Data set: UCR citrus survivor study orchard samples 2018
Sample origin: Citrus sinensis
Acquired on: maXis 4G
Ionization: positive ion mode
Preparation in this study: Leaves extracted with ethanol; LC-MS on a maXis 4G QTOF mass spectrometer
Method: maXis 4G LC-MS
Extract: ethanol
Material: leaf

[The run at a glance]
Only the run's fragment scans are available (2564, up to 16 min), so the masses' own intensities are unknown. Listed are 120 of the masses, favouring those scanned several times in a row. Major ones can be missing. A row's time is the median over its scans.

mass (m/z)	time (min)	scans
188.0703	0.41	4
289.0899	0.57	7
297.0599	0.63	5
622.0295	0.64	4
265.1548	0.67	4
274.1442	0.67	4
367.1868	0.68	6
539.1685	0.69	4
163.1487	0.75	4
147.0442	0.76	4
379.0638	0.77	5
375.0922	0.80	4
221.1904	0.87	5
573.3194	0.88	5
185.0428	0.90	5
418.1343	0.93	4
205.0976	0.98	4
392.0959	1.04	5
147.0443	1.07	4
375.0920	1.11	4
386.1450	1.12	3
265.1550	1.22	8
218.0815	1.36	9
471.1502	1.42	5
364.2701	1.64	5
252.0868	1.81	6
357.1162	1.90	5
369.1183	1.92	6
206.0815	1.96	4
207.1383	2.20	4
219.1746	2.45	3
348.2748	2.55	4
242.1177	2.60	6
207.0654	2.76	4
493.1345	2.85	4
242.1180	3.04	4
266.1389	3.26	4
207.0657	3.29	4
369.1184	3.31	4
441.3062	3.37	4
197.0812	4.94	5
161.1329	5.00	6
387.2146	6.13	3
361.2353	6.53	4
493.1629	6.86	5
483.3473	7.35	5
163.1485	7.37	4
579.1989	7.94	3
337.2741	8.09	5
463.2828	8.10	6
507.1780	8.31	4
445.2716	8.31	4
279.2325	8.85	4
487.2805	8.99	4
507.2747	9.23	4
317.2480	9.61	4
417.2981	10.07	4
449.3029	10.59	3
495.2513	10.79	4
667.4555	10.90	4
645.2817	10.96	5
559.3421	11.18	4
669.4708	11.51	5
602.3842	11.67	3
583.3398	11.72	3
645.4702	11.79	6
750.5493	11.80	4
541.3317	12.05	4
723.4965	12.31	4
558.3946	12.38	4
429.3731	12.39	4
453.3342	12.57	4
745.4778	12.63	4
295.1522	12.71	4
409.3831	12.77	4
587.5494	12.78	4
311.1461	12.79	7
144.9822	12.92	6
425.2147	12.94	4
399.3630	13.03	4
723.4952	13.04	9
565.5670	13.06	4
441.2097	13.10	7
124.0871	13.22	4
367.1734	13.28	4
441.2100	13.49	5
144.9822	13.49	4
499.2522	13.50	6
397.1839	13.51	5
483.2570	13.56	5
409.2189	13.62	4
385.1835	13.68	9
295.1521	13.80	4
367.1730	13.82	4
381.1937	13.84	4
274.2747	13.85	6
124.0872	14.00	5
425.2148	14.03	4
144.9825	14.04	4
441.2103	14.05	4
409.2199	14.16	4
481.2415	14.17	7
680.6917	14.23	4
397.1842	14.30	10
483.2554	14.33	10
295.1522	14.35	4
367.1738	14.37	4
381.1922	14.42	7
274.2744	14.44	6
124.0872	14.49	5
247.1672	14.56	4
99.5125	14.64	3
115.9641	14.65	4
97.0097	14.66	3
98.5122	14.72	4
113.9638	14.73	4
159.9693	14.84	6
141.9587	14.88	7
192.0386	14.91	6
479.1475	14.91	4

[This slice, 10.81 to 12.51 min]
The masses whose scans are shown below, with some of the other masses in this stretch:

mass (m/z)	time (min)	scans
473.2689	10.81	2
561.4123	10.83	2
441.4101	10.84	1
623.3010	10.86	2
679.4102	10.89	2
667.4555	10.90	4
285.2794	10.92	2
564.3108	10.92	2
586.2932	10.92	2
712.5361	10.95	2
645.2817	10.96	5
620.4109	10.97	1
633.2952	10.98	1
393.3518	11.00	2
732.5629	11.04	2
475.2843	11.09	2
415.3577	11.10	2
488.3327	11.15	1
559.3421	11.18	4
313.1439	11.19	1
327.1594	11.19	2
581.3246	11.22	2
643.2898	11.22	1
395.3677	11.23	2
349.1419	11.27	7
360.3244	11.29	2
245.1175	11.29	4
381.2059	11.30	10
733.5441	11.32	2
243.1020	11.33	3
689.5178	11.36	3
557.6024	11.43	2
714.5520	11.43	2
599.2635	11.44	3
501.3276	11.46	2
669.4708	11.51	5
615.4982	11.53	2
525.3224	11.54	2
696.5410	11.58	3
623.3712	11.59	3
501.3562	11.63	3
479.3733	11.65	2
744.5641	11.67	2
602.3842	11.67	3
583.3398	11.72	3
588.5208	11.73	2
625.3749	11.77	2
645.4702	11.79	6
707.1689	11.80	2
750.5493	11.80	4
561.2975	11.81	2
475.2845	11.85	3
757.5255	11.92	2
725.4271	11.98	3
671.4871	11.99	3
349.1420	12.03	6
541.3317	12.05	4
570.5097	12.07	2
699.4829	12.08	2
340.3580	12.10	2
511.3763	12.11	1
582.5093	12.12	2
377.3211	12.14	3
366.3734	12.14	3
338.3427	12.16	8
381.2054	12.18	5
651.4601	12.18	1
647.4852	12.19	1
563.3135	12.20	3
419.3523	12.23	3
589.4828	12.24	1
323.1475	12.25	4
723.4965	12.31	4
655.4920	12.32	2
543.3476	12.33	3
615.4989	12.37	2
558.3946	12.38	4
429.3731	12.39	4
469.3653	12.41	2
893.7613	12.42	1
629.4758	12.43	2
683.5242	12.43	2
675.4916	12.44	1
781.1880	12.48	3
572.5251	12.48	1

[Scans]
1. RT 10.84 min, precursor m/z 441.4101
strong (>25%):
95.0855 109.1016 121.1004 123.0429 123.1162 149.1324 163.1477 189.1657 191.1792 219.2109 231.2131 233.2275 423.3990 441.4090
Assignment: Composition C31H53O+; not identified further. (p = 0.98).
Ranked candidates for C31H52O [M+H]+: 24-methylcycloart-25-en-3beta-ol, C=C(C)C(C)CCC(C)C1CCC2(C)C3CCC4C(C)(C)C(O)CCC45CC35CCC12C, p=0.14; CCC12CCC(C)C(C)C1C1=CCC3C4(C)CCC(O)C(C)(C)C4CCC3(C)C1(C)CC2, p=0.12; 24-methylenecycloartanol, C=C(CCC(C)C1CCC2(C)C3CCC4C(C)(C)C(O)CCC45CC35CCC12C)C(C)C, p=0.08; CC1CC(C)(C)CC2C3=CCC4C5(C)CCC(O)C(C)(C)C5CCC4(C)C3(C)CCC12C, p=0.06; CC1CCC2(C)C(C)CC3(C)C(=CCC4C5(C)CCC(O)C(C)(C)C5CCC43C)C2C1C, p=0.05; not listed, p=0.55
Peak assignments: 95.0855 C7H11+; 109.1016 C8H13+; 121.1004 C9H13+; 123.1162 C9H15+; 149.1324 C11H17+; 163.1477 C12H19+; 191.1792 C14H23+; 219.2109 C16H27+; 233.2275 C17H29+; 423.3990 C31H51+ (H2O lost); 441.4090 C31H53O+ precursor

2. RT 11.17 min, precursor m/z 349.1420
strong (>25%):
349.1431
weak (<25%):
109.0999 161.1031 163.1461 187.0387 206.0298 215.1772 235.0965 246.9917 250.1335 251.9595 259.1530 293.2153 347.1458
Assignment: Composition C20H22NaO4+; not identified further. This ion alone may not settle the call.

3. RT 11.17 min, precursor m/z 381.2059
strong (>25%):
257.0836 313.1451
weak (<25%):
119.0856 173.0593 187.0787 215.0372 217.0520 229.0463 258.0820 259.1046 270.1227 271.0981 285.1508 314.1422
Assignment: Tentative composition C24H29O4+. A better scan would help confirm this.

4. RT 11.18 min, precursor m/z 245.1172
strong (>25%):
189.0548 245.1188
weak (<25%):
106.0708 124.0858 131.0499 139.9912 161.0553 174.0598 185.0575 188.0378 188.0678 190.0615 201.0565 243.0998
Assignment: [M+H]+ of C15H16O3; best candidate, uncertain: Osthole, COc1ccc2ccc(=O)oc2c1CC=C(C)C. (p = 0.58).
Ranked candidates for C15H16O3 [M+H]+: Osthole, COc1ccc2ccc(=O)oc2c1CC=C(C)C, p=0.58; 7-methoxy-8-(3-methylbut-3-enyl)chromen-2-one, C=C(C)CCc1c(OC)ccc2ccc(=O)oc12, p=0.04; not listed, p=0.38
Peak assignments: 131.0499 C9H7O+; 189.0548 C11H9O3+ (C4H8 lost); 245.1188 C15H17O3+ precursor

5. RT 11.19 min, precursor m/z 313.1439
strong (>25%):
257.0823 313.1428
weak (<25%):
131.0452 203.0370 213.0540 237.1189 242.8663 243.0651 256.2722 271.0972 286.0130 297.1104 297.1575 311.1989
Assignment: Likely formula C19H20O4 ([M+H]+, ion C19H21O4+).

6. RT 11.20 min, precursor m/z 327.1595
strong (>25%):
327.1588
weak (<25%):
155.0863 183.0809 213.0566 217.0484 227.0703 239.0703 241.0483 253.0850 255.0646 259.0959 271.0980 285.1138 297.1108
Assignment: Likely formula C20H22O4 ([M+H]+, ion C20H23O4+).

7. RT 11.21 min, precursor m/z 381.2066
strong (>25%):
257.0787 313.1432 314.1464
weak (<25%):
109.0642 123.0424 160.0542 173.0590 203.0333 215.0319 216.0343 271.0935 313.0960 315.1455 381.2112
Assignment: Tentative composition C24H29O4+. (p = 0.59).
Ranked candidates for C24H28O4 [M+H]+: Ponfolin, C=CC(C)(C)Oc1c2c(c(C(C)(C)C=C)c3oc(=O)ccc13)OC(C)(C)C=C2, p=0.10; not listed, p=0.90
Peak assignments: 109.0642 C7H9O+; 173.0590 C11H9O2+; 203.0333 C11H7O4+; 313.1432 C19H21O4+ (C5H8 lost)

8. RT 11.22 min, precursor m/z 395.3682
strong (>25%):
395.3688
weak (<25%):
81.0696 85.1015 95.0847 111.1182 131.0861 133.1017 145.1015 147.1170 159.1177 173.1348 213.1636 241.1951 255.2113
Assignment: Tentative composition C29H47+. (p = 0.88).
Ranked candidates: Ikshusterol, CCC(CCC(C)C1CCC2C3C(O)C=C4CC(O)CCC4(C)C3CCC12C)C(C)C as [M+H-2H2O]+, p=0.19; Stigmast-4-ene-3,6-diol, CCC(CCC(C)C1CCC2C3CC(O)C4=CC(O)CCC4(C)C3CCC12C)C(C)C as [M+H-2H2O]+, p=0.04; CCC(CCC(C)C1CCC2C3C=CC4=CC=CCC4(C)C3CCC12C)C(C)C as [M+H]+, p=0.04; not listed, p=0.73
Peak assignments: 81.0696 C6H9+; 85.1015 C6H13+; 95.0847 C7H11+; 131.0861 C10H11+; 133.1017 C10H13+; 145.1015 C11H13+; 147.1170 C11H15+; 159.1177 C12H15+; 213.1636 C16H21+; 241.1951 C18H25+; 255.2113 C19H27+; 395.3688 C29H47+ precursor

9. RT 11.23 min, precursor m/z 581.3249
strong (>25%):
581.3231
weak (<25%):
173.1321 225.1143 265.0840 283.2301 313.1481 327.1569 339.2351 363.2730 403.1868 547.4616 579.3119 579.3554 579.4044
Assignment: Fragments with one fitting formula: 173.1321 C13H17+.

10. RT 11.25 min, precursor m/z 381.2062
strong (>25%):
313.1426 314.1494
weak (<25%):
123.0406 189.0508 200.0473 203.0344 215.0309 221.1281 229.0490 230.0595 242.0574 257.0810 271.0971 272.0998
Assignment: Likely formula C24H28O4 ([M+H]+, ion C24H29O4+). (p = 0.81).
Ranked candidates for C24H28O4 [M+H]+: Ponfolin, C=CC(C)(C)Oc1c2c(c(C(C)(C)C=C)c3oc(=O)ccc13)OC(C)(C)C=C2, p=0.48; Clausarin, C=CC(C)(C)c1cc2c(O)c3c(c(C(C)(C)C=C)c2oc1=O)OC(C)(C)C=C3, p=0.06; not listed, p=0.46
Peak assignments: 203.0344 C11H7O4+; 229.0490 C13H9O4+; 257.0810 C15H13O4+; 271.0971 C16H15O4+; 313.1426 C19H21O4+ (C5H8 lost)

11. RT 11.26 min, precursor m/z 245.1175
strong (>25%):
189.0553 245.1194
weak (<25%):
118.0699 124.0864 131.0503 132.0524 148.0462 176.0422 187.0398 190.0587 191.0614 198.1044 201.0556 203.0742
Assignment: Mass differences fit C4H8 to 189.0553. Ranked ion formulas (unconfirmed): C15H17O3+, score 0.26. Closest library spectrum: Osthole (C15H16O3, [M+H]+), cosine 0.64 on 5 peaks; too weak to name it.

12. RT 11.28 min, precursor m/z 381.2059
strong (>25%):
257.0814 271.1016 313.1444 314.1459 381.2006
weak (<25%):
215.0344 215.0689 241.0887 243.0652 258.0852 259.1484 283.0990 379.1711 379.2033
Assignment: Tentative composition C24H29O4+. (p = 0.61).
Ranked candidates for C24H28O4 [M+H]+: Ponfolin, C=CC(C)(C)Oc1c2c(c(C(C)(C)C=C)c3oc(=O)ccc13)OC(C)(C)C=C2, p=0.14; Kinocoumarin, C=CC(C)(C)C1=Cc2c(c(C(C)(C)C=C)c3oc(=O)ccc3c2O)OC1(C)C, p=0.08; CC(C)=CCCC(C)=CCc1c(O)ccc(C=Cc2cc(O)cc(O)c2)c1O, p=0.03; not listed, p=0.75
Peak assignments: 215.0344 C12H7O4+; 243.0652 C14H11O4+; 257.0814 C15H13O4+; 259.1484 C20H19+; 313.1444 C19H21O4+ (C5H8 lost)

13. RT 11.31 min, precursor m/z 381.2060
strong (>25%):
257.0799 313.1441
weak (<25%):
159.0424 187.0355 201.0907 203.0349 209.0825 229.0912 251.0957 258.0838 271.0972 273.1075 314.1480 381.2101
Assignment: Tentative composition C24H29O4+. A better scan would help confirm this. (p = 0.80).
Peak assignments: 201.0907 C13H13O2+; 203.0349 C11H7O4+; 271.0972 C16H15O4+; 313.1441 C19H21O4+ (C5H8 lost); 381.2101 C24H29O4+ precursor

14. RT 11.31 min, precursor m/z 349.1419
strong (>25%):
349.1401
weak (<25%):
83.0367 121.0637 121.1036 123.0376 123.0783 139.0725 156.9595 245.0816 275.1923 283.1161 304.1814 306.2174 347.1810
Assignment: Composition C20H22NaO4+; not identified further. This ion alone may not settle the call.

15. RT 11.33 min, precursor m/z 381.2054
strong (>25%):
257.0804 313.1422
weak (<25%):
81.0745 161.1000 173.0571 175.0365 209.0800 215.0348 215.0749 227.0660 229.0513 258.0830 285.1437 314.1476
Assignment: Tentative composition C22H30NaO4+. A better scan would help confirm this. (p = 0.79).
Peak assignments: 175.0365 C8H8NaO3+; 313.1422 C17H22NaO4+ (C5H8 lost)

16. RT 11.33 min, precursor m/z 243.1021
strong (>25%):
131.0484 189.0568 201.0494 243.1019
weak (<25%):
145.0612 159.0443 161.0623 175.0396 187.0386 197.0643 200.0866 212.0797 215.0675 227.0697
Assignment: Composition C15H15O3+; not identified further. A better scan would help confirm this.

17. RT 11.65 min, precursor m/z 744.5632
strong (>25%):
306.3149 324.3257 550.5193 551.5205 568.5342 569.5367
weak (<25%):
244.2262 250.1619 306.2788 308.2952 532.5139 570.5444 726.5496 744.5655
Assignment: Composition C41H78NO10+; not identified further. (p = 0.95). Class: Sphingolipids.
Peak assignments: 306.2788 C20H36NO+; 306.3149 C21H40N+; 308.2952 C20H38NO+; 324.3257 C21H42NO+; 550.5193 C35H68NO3+; 570.5444 C35H72NO4+; 726.5496 C41H76NO9+ (H2O lost); 744.5655 C41H78NO10+ precursor

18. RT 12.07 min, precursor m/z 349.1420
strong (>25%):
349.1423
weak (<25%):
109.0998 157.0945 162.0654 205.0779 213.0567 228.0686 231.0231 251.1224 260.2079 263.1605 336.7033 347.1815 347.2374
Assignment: Composition C20H22NaO4+; not identified further. This ion alone may not settle the call.

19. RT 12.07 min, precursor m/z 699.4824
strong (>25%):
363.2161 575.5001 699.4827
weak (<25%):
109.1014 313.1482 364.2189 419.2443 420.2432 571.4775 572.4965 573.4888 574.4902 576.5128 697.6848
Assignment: Tentative composition C40H68NaO8+. A better scan would help confirm this. (p = 0.81).
Peak assignments: 109.1014 C8H13+; 363.2161 C21H31O5+; 419.2443 C24H35O6+; 573.4888 C37H65O4+; 576.5128 C37H68O4+•; 699.4827 C40H68NaO8+ precursor

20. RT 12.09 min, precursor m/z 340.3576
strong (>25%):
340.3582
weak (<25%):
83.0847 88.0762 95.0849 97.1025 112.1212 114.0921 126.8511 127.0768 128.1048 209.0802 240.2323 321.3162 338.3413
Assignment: Tentative composition C22H46NO+.

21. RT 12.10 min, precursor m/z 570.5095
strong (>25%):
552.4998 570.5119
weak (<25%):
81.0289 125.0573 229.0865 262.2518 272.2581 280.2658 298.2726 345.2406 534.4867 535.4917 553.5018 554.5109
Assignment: Probably Cer 34:1;O4, C34H67NO5, as [M+H]+. A better scan would help confirm this. (p = 0.70).
Peak assignments: 272.2581 C16H34NO2+; 534.4867 C34H64NO3+ (2 H2O lost); 552.4998 C34H66NO4+ (H2O lost); 570.5119 C34H68NO5+ precursor

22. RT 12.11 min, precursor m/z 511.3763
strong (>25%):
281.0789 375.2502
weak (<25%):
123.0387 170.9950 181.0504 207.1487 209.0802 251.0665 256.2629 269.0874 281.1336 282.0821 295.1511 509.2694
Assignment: Tentative composition C31H52NaO4+.

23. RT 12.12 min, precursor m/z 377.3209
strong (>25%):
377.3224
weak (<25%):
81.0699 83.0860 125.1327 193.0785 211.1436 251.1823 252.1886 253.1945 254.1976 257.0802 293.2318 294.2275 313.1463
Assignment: Tentative composition C28H41+. A better scan would help confirm this.

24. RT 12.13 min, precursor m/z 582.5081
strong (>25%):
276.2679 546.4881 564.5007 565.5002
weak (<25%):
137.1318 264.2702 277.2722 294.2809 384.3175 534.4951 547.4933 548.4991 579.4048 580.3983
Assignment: Tentatively the lipid Cer 35:2;O4 (C35H67NO5, [M+H]+). A better scan would help confirm this. (p = 0.54).
Peak assignments: 137.1318 C10H17+; 276.2679 C19H34N+; 546.4881 C35H64NO3+ (2 H2O lost); 564.5007 C35H66NO4+ (H2O lost)

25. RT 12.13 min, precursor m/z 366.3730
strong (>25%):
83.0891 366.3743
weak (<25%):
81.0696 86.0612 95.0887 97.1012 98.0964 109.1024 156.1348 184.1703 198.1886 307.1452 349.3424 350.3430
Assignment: Tentative composition C24H48NO+.

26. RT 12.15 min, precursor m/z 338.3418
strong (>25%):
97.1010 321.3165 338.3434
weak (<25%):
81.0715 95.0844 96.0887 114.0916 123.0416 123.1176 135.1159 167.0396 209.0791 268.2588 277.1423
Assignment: Composition C22H44NO+; not identified further.

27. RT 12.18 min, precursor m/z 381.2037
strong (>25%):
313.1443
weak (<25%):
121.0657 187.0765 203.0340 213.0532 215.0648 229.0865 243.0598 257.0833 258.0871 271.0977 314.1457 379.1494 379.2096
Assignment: Tentative composition C22H30NaO4+. A better scan would help confirm this.

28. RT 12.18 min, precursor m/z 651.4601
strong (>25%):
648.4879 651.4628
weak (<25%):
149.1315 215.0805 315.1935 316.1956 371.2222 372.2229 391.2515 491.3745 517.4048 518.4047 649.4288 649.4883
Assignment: Tentative composition C39H64NaO6+. This ion alone may not settle the call.

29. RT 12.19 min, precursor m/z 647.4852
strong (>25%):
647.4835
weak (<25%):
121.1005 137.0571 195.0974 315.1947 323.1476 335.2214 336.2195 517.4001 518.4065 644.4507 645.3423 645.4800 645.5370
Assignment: Tentative composition C37H68NaO7+. A better scan would help confirm this.

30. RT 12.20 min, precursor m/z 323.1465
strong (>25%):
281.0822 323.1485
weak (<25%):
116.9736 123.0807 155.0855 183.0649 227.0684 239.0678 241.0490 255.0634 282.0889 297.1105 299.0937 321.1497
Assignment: Fragments with one fitting formula: 155.0855 C12H11+, 123.0807 C8H11O+.

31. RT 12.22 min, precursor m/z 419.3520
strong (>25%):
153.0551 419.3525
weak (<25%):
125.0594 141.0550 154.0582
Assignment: Composition C27H47O3+; not identified further. A better scan would help confirm this. (p = 0.91).
Peak assignments: 153.0551 C8H9O3+; 419.3525 C27H47O3+ precursor

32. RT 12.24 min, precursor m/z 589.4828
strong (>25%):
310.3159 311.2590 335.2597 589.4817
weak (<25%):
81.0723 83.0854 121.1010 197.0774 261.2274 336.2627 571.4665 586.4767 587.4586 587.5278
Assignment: Tentative composition C37H65O5+.

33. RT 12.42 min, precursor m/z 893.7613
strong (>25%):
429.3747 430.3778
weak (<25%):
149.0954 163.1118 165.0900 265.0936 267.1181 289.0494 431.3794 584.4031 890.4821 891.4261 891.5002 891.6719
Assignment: Composition C58H101O6+; not identified further. A better scan would help confirm this.

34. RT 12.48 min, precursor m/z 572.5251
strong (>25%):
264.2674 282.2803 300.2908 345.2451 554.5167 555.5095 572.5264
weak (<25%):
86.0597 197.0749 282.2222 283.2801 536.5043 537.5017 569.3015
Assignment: Composition C34H70NO5+; not identified further. (p = 0.99). Class: Sphingolipids.
Peak assignments: 86.0597 C4H8NO+; 282.2803 C18H36NO+; 300.2908 C18H38NO2+; 536.5043 C34H66NO3+ (2 H2O lost); 554.5167 C34H68NO4+ (H2O lost); 572.5264 C34H70NO5+ precursor

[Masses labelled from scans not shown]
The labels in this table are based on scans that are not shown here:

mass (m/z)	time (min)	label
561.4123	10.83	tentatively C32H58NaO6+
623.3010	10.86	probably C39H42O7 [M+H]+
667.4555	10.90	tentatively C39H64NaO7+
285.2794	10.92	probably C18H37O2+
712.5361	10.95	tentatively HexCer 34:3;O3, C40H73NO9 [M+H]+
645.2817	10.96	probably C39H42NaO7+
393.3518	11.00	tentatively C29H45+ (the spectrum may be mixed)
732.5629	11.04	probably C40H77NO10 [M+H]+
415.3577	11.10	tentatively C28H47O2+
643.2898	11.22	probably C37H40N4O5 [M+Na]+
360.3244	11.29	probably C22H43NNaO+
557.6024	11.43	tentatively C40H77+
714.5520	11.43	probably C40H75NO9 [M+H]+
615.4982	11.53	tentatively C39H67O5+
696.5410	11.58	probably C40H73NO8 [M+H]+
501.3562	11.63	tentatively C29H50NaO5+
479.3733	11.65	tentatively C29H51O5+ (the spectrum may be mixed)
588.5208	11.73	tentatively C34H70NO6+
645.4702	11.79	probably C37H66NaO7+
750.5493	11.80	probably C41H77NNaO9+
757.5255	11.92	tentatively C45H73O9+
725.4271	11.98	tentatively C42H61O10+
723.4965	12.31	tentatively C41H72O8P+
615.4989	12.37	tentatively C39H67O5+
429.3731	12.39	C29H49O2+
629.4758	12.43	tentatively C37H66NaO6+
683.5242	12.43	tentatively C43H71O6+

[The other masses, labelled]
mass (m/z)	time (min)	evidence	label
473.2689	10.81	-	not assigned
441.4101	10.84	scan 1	C31H53O+
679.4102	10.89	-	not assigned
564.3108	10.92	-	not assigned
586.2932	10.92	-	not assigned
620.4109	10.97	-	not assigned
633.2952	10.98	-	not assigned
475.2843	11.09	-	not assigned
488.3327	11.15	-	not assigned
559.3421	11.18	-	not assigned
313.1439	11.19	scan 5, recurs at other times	probably C19H20O4 [M+H]+ (perhaps background, or a peak's tail)
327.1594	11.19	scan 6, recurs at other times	probably C20H22O4 [M+H]+ (perhaps background, or a peak's tail)
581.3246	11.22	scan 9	not assigned
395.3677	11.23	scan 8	tentatively C29H47+
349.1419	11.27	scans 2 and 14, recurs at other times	probably C20H22NaO4+ (perhaps background, or a peak's tail)
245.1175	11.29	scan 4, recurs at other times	tentatively Osthole, C15H16O3 [M+H]+ (perhaps background, or a peak's tail)
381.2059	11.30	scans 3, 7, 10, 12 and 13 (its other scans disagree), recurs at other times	probably C24H28O4 [M+H]+ (perhaps background, or a peak's tail)
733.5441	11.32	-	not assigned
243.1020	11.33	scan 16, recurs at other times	probably C15H15O3+ (perhaps background, or a peak's tail)
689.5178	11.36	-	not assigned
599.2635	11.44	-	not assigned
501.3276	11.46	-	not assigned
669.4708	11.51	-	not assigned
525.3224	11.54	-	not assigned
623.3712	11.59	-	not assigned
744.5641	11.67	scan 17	C41H78NO10+
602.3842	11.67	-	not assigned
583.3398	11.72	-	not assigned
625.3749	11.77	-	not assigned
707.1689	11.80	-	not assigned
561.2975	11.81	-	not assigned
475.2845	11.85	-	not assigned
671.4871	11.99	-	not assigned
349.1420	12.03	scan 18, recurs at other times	probably C20H22NaO4+ (perhaps background, or a peak's tail)
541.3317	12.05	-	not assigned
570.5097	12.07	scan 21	likely Cer 34:1;O4, C34H67NO5 [M+H]+
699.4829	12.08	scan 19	tentatively C40H68NaO8+
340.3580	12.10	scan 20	tentatively C22H46NO+
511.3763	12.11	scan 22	tentatively C31H52NaO4+
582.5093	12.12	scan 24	tentatively Cer 35:2;O4, C35H67NO5 [M+H]+
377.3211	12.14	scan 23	tentatively C28H41+
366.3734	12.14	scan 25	tentatively C24H48NO+
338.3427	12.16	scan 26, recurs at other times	probably C22H44NO+ (perhaps background, or a peak's tail)
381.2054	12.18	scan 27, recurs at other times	tentatively C22H30NaO4+ (perhaps background, or a peak's tail)
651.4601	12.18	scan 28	tentatively C39H64NaO6+
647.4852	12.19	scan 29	tentatively C37H68NaO7+
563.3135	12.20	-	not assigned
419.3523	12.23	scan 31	probably C27H47O3+
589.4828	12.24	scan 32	tentatively C37H65O5+
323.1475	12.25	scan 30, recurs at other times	not assigned (perhaps background, or a peak's tail)
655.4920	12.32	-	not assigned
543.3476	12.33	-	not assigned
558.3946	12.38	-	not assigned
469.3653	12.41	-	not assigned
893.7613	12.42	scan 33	probably C58H101O6+
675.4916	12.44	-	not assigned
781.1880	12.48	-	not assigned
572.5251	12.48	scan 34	C34H70NO5+